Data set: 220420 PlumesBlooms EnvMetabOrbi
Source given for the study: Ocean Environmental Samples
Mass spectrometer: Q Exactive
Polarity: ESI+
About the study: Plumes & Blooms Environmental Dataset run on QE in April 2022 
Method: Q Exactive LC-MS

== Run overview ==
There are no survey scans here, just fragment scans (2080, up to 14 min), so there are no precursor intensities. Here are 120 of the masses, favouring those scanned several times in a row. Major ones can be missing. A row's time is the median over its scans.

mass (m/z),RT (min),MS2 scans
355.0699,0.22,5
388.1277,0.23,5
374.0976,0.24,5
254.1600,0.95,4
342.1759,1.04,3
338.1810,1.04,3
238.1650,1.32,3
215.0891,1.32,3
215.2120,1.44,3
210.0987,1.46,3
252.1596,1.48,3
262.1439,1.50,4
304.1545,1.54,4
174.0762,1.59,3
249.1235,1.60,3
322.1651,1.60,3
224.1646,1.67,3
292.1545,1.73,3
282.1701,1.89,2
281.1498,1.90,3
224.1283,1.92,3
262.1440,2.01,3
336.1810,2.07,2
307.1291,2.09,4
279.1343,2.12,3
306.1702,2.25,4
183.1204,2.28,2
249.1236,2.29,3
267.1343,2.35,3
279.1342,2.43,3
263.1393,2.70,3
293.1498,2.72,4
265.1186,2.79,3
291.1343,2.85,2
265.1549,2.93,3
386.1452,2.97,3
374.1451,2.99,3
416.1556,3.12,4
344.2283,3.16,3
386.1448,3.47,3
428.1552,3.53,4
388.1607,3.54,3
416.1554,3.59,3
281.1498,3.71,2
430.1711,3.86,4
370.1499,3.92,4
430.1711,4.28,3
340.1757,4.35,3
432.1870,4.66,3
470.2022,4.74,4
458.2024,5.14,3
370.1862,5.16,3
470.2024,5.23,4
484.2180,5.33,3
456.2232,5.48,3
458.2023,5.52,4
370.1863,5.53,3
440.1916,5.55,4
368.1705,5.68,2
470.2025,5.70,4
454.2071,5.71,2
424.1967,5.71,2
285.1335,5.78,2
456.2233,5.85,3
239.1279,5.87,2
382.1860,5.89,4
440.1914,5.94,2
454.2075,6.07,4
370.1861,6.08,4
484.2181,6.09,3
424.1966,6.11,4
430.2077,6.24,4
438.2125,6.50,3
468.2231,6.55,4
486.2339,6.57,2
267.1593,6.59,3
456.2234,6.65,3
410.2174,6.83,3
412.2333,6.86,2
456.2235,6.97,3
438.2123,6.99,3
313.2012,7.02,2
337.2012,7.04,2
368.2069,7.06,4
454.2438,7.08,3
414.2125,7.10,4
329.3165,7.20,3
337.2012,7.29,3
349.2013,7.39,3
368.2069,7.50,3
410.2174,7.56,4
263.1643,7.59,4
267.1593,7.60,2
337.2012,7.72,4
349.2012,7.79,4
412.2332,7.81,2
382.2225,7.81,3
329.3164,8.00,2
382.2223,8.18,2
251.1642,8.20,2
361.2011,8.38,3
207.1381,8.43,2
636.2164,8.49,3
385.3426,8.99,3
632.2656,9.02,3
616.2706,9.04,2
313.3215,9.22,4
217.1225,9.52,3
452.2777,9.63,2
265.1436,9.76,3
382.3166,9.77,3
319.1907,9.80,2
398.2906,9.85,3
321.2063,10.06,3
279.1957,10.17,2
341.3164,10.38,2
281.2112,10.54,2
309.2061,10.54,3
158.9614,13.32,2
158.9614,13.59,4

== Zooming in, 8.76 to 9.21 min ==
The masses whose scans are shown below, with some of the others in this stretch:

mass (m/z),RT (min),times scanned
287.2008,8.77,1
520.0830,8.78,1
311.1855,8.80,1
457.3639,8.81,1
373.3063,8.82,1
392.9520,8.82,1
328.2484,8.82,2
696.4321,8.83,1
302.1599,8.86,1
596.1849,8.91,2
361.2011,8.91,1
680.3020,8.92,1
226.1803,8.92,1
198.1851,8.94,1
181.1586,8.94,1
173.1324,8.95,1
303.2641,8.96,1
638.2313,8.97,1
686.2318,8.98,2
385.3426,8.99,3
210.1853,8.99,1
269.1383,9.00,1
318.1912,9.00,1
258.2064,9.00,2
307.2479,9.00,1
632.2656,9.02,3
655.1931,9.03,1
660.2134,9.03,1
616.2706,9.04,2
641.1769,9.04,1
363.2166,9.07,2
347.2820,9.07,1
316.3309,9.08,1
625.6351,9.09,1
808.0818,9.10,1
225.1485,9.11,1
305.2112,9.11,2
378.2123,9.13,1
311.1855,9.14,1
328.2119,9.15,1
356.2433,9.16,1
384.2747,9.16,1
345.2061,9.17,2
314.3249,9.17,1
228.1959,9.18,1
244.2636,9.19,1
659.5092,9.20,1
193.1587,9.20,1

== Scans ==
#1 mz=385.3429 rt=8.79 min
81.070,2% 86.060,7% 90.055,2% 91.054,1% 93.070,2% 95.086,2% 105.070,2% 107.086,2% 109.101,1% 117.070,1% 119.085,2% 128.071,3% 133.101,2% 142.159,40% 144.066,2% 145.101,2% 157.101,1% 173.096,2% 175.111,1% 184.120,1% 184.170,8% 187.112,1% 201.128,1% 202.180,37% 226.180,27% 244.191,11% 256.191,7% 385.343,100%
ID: C22H45N2O3+; most likely C22H44N2O3 as [M+H]+. No structure assigned.
Annotated peaks:
- 81.070: C6H9+
- 86.060: C4H8NO+
- 93.070: C7H9+
- 95.086: C7H11+
- 105.070: C8H9+
- 107.086: C8H11+
- 119.085: C9H11+
- 128.071: C6H10NO2+
- 133.101: C10H13+
- 142.159: C9H20N+
- 144.066: C6H10NO3+
- 145.101: C11H13+
- 173.096: C12H13O+
- 184.170: C11H22NO+
- 202.180: C11H24NO2+
- 226.180: C13H24NO2+
- 244.191: C13H26NO3+
- 256.191: C14H26NO3+
- 385.343: C22H45N2O3+ (precursor)

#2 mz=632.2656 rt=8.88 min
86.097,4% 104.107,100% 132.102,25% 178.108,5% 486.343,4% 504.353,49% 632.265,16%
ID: Low-mass fragments fit 132.102 C6H14NO2+, 104.107 C5H14NO+. Possible markers: 104.107 (choline).

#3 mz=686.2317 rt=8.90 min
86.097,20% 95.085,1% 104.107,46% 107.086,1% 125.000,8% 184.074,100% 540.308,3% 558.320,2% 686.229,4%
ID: Low-mass fragments fit 104.107 C5H14NO+, 86.097 C5H12N+. Possible markers: 104.107 (choline).

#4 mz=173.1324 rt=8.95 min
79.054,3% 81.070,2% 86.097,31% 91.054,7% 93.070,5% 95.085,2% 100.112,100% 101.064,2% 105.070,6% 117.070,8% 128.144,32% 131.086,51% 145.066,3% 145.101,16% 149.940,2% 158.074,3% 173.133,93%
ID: Precursor loses C2H4 to 145.101, C3H6 to 131.086. Low-mass fragments fit 145.101 C11H13+, 131.086 C10H11+, 117.070 C9H9+, 105.070 C8H9+, 91.054 C7H7+.

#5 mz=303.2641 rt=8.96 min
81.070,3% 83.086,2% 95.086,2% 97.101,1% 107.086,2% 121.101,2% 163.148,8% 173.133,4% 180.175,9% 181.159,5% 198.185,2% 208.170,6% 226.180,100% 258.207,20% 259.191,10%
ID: Ion formula probably C16H35N2O3+.
Annotated peaks:
- 163.148: C12H19+
- 208.170: C13H22NO+
- 226.180: C13H24NO2+
- 258.207: C14H28NO3+ (C2H7N lost)

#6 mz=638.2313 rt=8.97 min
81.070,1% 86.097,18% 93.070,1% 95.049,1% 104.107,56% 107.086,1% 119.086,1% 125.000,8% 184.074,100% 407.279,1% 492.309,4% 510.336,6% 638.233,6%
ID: Low-mass fragments fit 104.107 C5H14NO+, 86.097 C5H12N+. Possible markers: 104.107 (choline).

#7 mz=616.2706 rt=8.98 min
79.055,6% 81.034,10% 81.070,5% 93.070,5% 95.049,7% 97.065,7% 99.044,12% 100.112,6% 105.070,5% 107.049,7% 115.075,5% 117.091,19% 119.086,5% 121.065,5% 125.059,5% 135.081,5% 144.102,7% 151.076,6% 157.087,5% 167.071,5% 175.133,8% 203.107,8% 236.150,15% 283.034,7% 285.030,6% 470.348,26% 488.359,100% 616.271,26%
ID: Low-mass fragments fit 151.076 C9H11O2+, 144.102 C7H14NO2+, 125.059 C7H9O2+, 117.091 C6H13O2+, 107.049 C7H7O+, 105.070 C8H9+, 100.112 C6H14N+, 99.044 C5H7O2+, 97.065 C6H9O+, 95.049 C6H7O+, 81.034 C5H5O+, 79.055 C6H7+.

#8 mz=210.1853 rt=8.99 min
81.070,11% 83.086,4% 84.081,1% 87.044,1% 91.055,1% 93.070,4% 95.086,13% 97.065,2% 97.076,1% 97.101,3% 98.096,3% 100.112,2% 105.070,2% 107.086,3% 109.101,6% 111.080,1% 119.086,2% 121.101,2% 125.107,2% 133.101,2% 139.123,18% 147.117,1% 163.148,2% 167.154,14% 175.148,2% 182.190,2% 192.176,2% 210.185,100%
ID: Composition C13H24NO+; not identified further.
Annotated peaks:
- 81.070: C6H9+
- 83.086: C6H11+
- 84.081: C5H10N+
- 91.055: C7H7+
- 93.070: C7H9+
- 95.086: C7H11+
- 97.065: C6H9O+
- 97.101: C7H13+
- 98.096: C6H12N+
- 100.112: C6H14N+
- 105.070: C8H9+
- 107.086: C8H11+
- 109.101: C8H13+
- 111.080: C7H11O+ (C6H13N lost)
- 121.101: C9H13+ (C4H11NO lost)
- 133.101: C10H13+
- 147.117: C11H15+
- 163.148: C12H19+ (CH5NO lost)
- 175.148: C13H19+ (H2O + NH3 lost)
- 182.190: C12H24N+ (CO lost)
- 192.176: C13H22N+ (H2O lost)
- 210.185: C13H24NO+ (precursor)

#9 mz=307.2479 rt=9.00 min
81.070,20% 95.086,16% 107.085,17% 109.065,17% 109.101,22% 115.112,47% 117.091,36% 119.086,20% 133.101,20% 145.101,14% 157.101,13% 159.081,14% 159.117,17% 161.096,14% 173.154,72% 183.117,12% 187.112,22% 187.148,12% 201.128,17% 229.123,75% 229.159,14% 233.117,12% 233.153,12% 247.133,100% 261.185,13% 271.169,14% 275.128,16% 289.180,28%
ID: C16H35O5+; most likely C16H34O5 as [M+H]+. No structure assigned.

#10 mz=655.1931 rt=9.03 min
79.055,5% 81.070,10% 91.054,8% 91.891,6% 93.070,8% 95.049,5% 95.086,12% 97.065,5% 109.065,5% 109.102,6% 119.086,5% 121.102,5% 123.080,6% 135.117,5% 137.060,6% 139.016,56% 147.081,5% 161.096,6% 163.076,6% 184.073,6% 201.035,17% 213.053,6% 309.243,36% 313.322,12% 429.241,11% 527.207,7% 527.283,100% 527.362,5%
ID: Low-mass fragments fit 137.060 C8H9O2+, 135.117 C10H15+, 123.080 C8H11O+, 121.102 C9H13+, 109.102 C8H13+, 109.065 C7H9O+, 95.086 C7H11+, 95.049 C6H7O+, 93.070 C7H9+, 91.054 C7H7+, 81.070 C6H9+.

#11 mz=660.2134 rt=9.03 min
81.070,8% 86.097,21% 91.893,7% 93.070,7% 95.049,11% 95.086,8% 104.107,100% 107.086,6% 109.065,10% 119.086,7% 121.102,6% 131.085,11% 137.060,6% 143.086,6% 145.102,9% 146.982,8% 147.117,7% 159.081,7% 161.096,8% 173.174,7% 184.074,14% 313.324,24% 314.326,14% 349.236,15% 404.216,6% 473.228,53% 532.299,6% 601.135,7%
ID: Ion formula probably C28H38NO17+.
Annotated peaks:
- 81.070: C6H9+
- 86.097: C5H12N+
- 93.070: C7H9+
- 95.049: C6H7O+
- 95.086: C7H11+
- 104.107: C5H14NO+
- 107.086: C8H11+
- 109.065: C7H9O+
- 119.086: C9H11+
- 121.102: C9H13+
- 131.085: C10H11+
- 137.060: C8H9O2+
- 143.086: C11H11+
- 145.102: C11H13+
- 147.117: C11H15+
- 159.081: C11H11O+
- 161.096: C11H13O+

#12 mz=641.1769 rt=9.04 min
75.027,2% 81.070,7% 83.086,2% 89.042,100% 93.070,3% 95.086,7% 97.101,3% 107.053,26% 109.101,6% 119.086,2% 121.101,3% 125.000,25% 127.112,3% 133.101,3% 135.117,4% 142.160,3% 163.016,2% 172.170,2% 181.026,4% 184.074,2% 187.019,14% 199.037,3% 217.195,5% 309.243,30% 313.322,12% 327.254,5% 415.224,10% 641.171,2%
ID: Low-mass fragments fit 109.101 C8H13+, 95.086 C7H11+, 81.070 C6H9+.

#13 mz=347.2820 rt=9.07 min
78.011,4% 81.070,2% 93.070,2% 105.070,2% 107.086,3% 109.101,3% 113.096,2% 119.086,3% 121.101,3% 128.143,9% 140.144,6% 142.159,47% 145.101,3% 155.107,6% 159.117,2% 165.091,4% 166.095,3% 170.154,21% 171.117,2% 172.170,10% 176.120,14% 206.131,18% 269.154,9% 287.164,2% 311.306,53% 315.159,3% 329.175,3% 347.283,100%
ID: Precursor loses HCl to 311.306. Low-mass fragments fit 172.170 C10H22NO+, 170.154 C10H20NO+, 145.101 C11H13+, 142.159 C9H20N+, 140.144 C9H18N+, 128.143 C8H18N+, 121.101 C9H13+, 109.101 C8H13+, 107.086 C8H11+.

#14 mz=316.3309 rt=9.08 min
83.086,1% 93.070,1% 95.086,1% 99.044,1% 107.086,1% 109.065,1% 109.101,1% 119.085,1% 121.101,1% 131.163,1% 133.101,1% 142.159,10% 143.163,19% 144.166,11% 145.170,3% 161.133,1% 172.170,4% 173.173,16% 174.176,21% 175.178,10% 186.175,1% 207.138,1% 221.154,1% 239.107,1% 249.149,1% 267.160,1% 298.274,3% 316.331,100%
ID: Low-mass fragments fit 172.170 C10H22NO+, 142.159 C9H20N+, 107.086 C8H11+, 99.044 C5H7O2+.

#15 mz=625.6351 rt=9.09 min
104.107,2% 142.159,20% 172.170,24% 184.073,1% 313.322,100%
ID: Ion formula probably C38H81N4O2+.
Annotated peaks:
- 142.159: C9H20N+
- 172.170: C10H22NO+
- 313.322: C19H41N2O+

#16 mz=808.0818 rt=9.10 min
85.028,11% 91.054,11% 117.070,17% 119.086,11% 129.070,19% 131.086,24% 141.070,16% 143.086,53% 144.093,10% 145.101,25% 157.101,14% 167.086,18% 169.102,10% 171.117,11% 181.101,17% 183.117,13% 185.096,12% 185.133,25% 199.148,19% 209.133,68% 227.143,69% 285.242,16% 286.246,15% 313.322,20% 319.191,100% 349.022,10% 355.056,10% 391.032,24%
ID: Low-mass fragments fit 171.117 C13H15+, 169.102 C13H13+, 157.101 C12H13+, 145.101 C11H13+, 143.086 C11H11+, 141.070 C11H9+, 131.086 C10H11+, 129.070 C10H9+, 119.086 C9H11+, 117.070 C9H9+, 91.054 C7H7+, 85.028 C4H5O2+.

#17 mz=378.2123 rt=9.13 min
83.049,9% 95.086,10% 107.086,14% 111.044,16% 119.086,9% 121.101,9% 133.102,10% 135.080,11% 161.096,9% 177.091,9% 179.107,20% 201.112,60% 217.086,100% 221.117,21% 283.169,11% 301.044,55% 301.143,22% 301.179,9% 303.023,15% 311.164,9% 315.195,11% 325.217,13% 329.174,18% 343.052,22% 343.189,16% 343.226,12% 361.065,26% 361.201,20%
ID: C17H32NO8+; most likely C17H28O8 as [M+NH4]+. No structure assigned. Some main peaks are unassigned, so the spectrum may be mixed.

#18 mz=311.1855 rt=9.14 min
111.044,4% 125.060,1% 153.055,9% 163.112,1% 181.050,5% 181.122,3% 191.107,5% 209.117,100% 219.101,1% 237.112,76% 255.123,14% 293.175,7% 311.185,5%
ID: Ion formula probably C17H27O5+.
Annotated peaks:
- 111.044: C6H7O2+
- 153.055: C8H9O3+
- 181.050: C9H9O4+
- 191.107: C12H15O2+
- 209.117: C12H17O3+
- 237.112: C13H17O4+ (C4H10O lost)
- 255.123: C13H19O5+ (C4H8 lost)
- 293.175: C17H25O4+ (H2O lost)
- 311.185: C17H27O5+ (precursor)

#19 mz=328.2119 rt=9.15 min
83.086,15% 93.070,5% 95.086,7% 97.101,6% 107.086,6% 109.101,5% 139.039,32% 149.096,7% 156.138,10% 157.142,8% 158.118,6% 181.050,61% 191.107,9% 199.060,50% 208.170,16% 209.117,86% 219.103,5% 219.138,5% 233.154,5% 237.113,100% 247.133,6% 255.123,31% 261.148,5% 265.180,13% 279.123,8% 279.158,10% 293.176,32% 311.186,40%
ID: C17H30NO5+; most likely C17H26O5 as [M+NH4]+. No structure assigned.
Annotated peaks:
- 83.086: C6H11+
- 93.070: C7H9+
- 95.086: C7H11+
- 97.101: C7H13+
- 107.086: C8H11+
- 109.101: C8H13+
- 139.039: C7H7O3+
- 149.096: C10H13O+
- 156.138: C9H18NO+
- 158.118: C8H16NO2+
- 199.060: C9H11O5+
- 208.170: C13H22NO+
- 209.117: C12H17O3+
- 219.138: C14H19O2+
- 233.154: C15H21O2+
- 247.133: C15H19O3+
- 255.123: C13H19O5+ (C4H11N lost)
- 261.148: C16H21O3+
- 265.180: C16H25O3+ (CH5NO2 lost)
- 293.176: C17H25O4+ (H2O + NH3 lost)
- 311.186: C17H27O5+ (NH3 lost)

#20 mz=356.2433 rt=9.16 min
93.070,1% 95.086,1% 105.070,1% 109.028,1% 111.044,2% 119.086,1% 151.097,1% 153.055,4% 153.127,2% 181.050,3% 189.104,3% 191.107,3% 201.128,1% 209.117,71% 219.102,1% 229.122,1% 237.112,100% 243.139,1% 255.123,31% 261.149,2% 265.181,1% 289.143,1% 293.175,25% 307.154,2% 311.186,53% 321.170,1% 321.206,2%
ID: C19H34NO5+; most likely C19H30O5 as [M+NH4]+. No structure assigned.
Annotated peaks:
- 209.117: C12H17O3+
- 255.123: C13H19O5+
- 293.175: C17H25O4+
- 311.186: C17H27O5+ (C2H7N lost)

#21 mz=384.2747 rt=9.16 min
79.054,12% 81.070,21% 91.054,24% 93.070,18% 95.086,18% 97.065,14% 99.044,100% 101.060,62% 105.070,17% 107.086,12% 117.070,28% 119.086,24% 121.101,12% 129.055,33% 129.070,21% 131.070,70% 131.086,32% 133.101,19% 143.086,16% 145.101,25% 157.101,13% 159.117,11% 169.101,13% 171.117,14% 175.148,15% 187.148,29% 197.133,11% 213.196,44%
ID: Likely the lipid FA 20:4;O3 methyl ester (C21H34O5, [M+NH4]+).
Annotated peaks:
- 79.054: C6H7+
- 81.070: C6H9+
- 91.054: C7H7+
- 93.070: C7H9+
- 95.086: C7H11+
- 97.065: C6H9O+
- 99.044: C5H7O2+
- 101.060: C5H9O2+
- 105.070: C8H9+
- 107.086: C8H11+
- 117.070: C9H9+
- 119.086: C9H11+
- 121.101: C9H13+
- 129.055: C6H9O3+
- 129.070: C10H9+
- 131.070: C6H11O3+
- 131.086: C10H11+
- 133.101: C10H13+
- 143.086: C11H11+
- 145.101: C11H13+
- 157.101: C12H13+
- 159.117: C12H15+
- 169.101: C13H13+
- 171.117: C13H15+
- 175.148: C13H19+
- 187.148: C14H19+
- 197.133: C15H17+

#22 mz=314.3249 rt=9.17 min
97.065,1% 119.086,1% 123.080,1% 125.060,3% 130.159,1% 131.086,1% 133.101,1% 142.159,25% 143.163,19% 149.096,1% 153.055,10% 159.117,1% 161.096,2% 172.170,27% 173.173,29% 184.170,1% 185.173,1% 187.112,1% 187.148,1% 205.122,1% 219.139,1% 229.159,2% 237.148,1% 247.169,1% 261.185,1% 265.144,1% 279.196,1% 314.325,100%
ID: Not annotated.

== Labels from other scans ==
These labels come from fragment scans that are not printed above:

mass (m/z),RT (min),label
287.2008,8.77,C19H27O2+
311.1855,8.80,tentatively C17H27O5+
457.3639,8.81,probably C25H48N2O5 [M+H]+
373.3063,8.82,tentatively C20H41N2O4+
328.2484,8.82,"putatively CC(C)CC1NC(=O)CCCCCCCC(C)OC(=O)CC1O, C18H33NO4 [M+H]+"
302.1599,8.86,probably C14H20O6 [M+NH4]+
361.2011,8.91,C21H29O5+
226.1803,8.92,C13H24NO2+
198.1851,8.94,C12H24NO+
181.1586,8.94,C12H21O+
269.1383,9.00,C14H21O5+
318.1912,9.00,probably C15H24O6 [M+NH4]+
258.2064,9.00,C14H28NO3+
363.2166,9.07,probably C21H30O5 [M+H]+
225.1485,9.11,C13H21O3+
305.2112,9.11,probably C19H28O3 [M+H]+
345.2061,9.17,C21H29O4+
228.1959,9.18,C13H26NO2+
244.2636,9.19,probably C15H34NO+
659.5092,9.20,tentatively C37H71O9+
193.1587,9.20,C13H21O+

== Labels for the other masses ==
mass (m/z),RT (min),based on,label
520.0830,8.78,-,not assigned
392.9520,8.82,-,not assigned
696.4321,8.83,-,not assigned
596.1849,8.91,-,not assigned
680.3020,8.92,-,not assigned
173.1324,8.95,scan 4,not assigned
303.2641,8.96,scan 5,tentatively C16H35N2O3+
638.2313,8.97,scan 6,not assigned
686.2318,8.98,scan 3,not assigned
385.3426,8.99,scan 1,probably C22H44N2O3 [M+H]+
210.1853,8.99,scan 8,C13H24NO+
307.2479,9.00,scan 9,probably C16H34O5 [M+H]+
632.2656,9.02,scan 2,not assigned
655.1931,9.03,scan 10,not assigned
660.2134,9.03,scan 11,tentatively C28H38NO17+
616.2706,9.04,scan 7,not assigned
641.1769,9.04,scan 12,not assigned
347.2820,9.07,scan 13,not assigned
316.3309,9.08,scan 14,not assigned
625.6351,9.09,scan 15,tentatively C38H81N4O2+
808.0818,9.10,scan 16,not assigned
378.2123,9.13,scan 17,probably C17H28O8 [M+NH4]+ (the spectrum may be mixed)
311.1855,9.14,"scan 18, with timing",probably [M+H]+ of the molecule that gives 328.2119 (C17H26O5)
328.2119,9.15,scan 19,probably C17H26O5 [M+NH4]+
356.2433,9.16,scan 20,probably C19H30O5 [M+NH4]+
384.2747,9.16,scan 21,"likely FA 20:4;O3 methyl ester, C21H34O5 [M+NH4]+"
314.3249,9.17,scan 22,not assigned

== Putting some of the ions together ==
- At 9.15 min, 2 masses probably come from one molecule, C17H26O5: 328.2119 [M+NH4]+ and 311.1855 [M+H]+.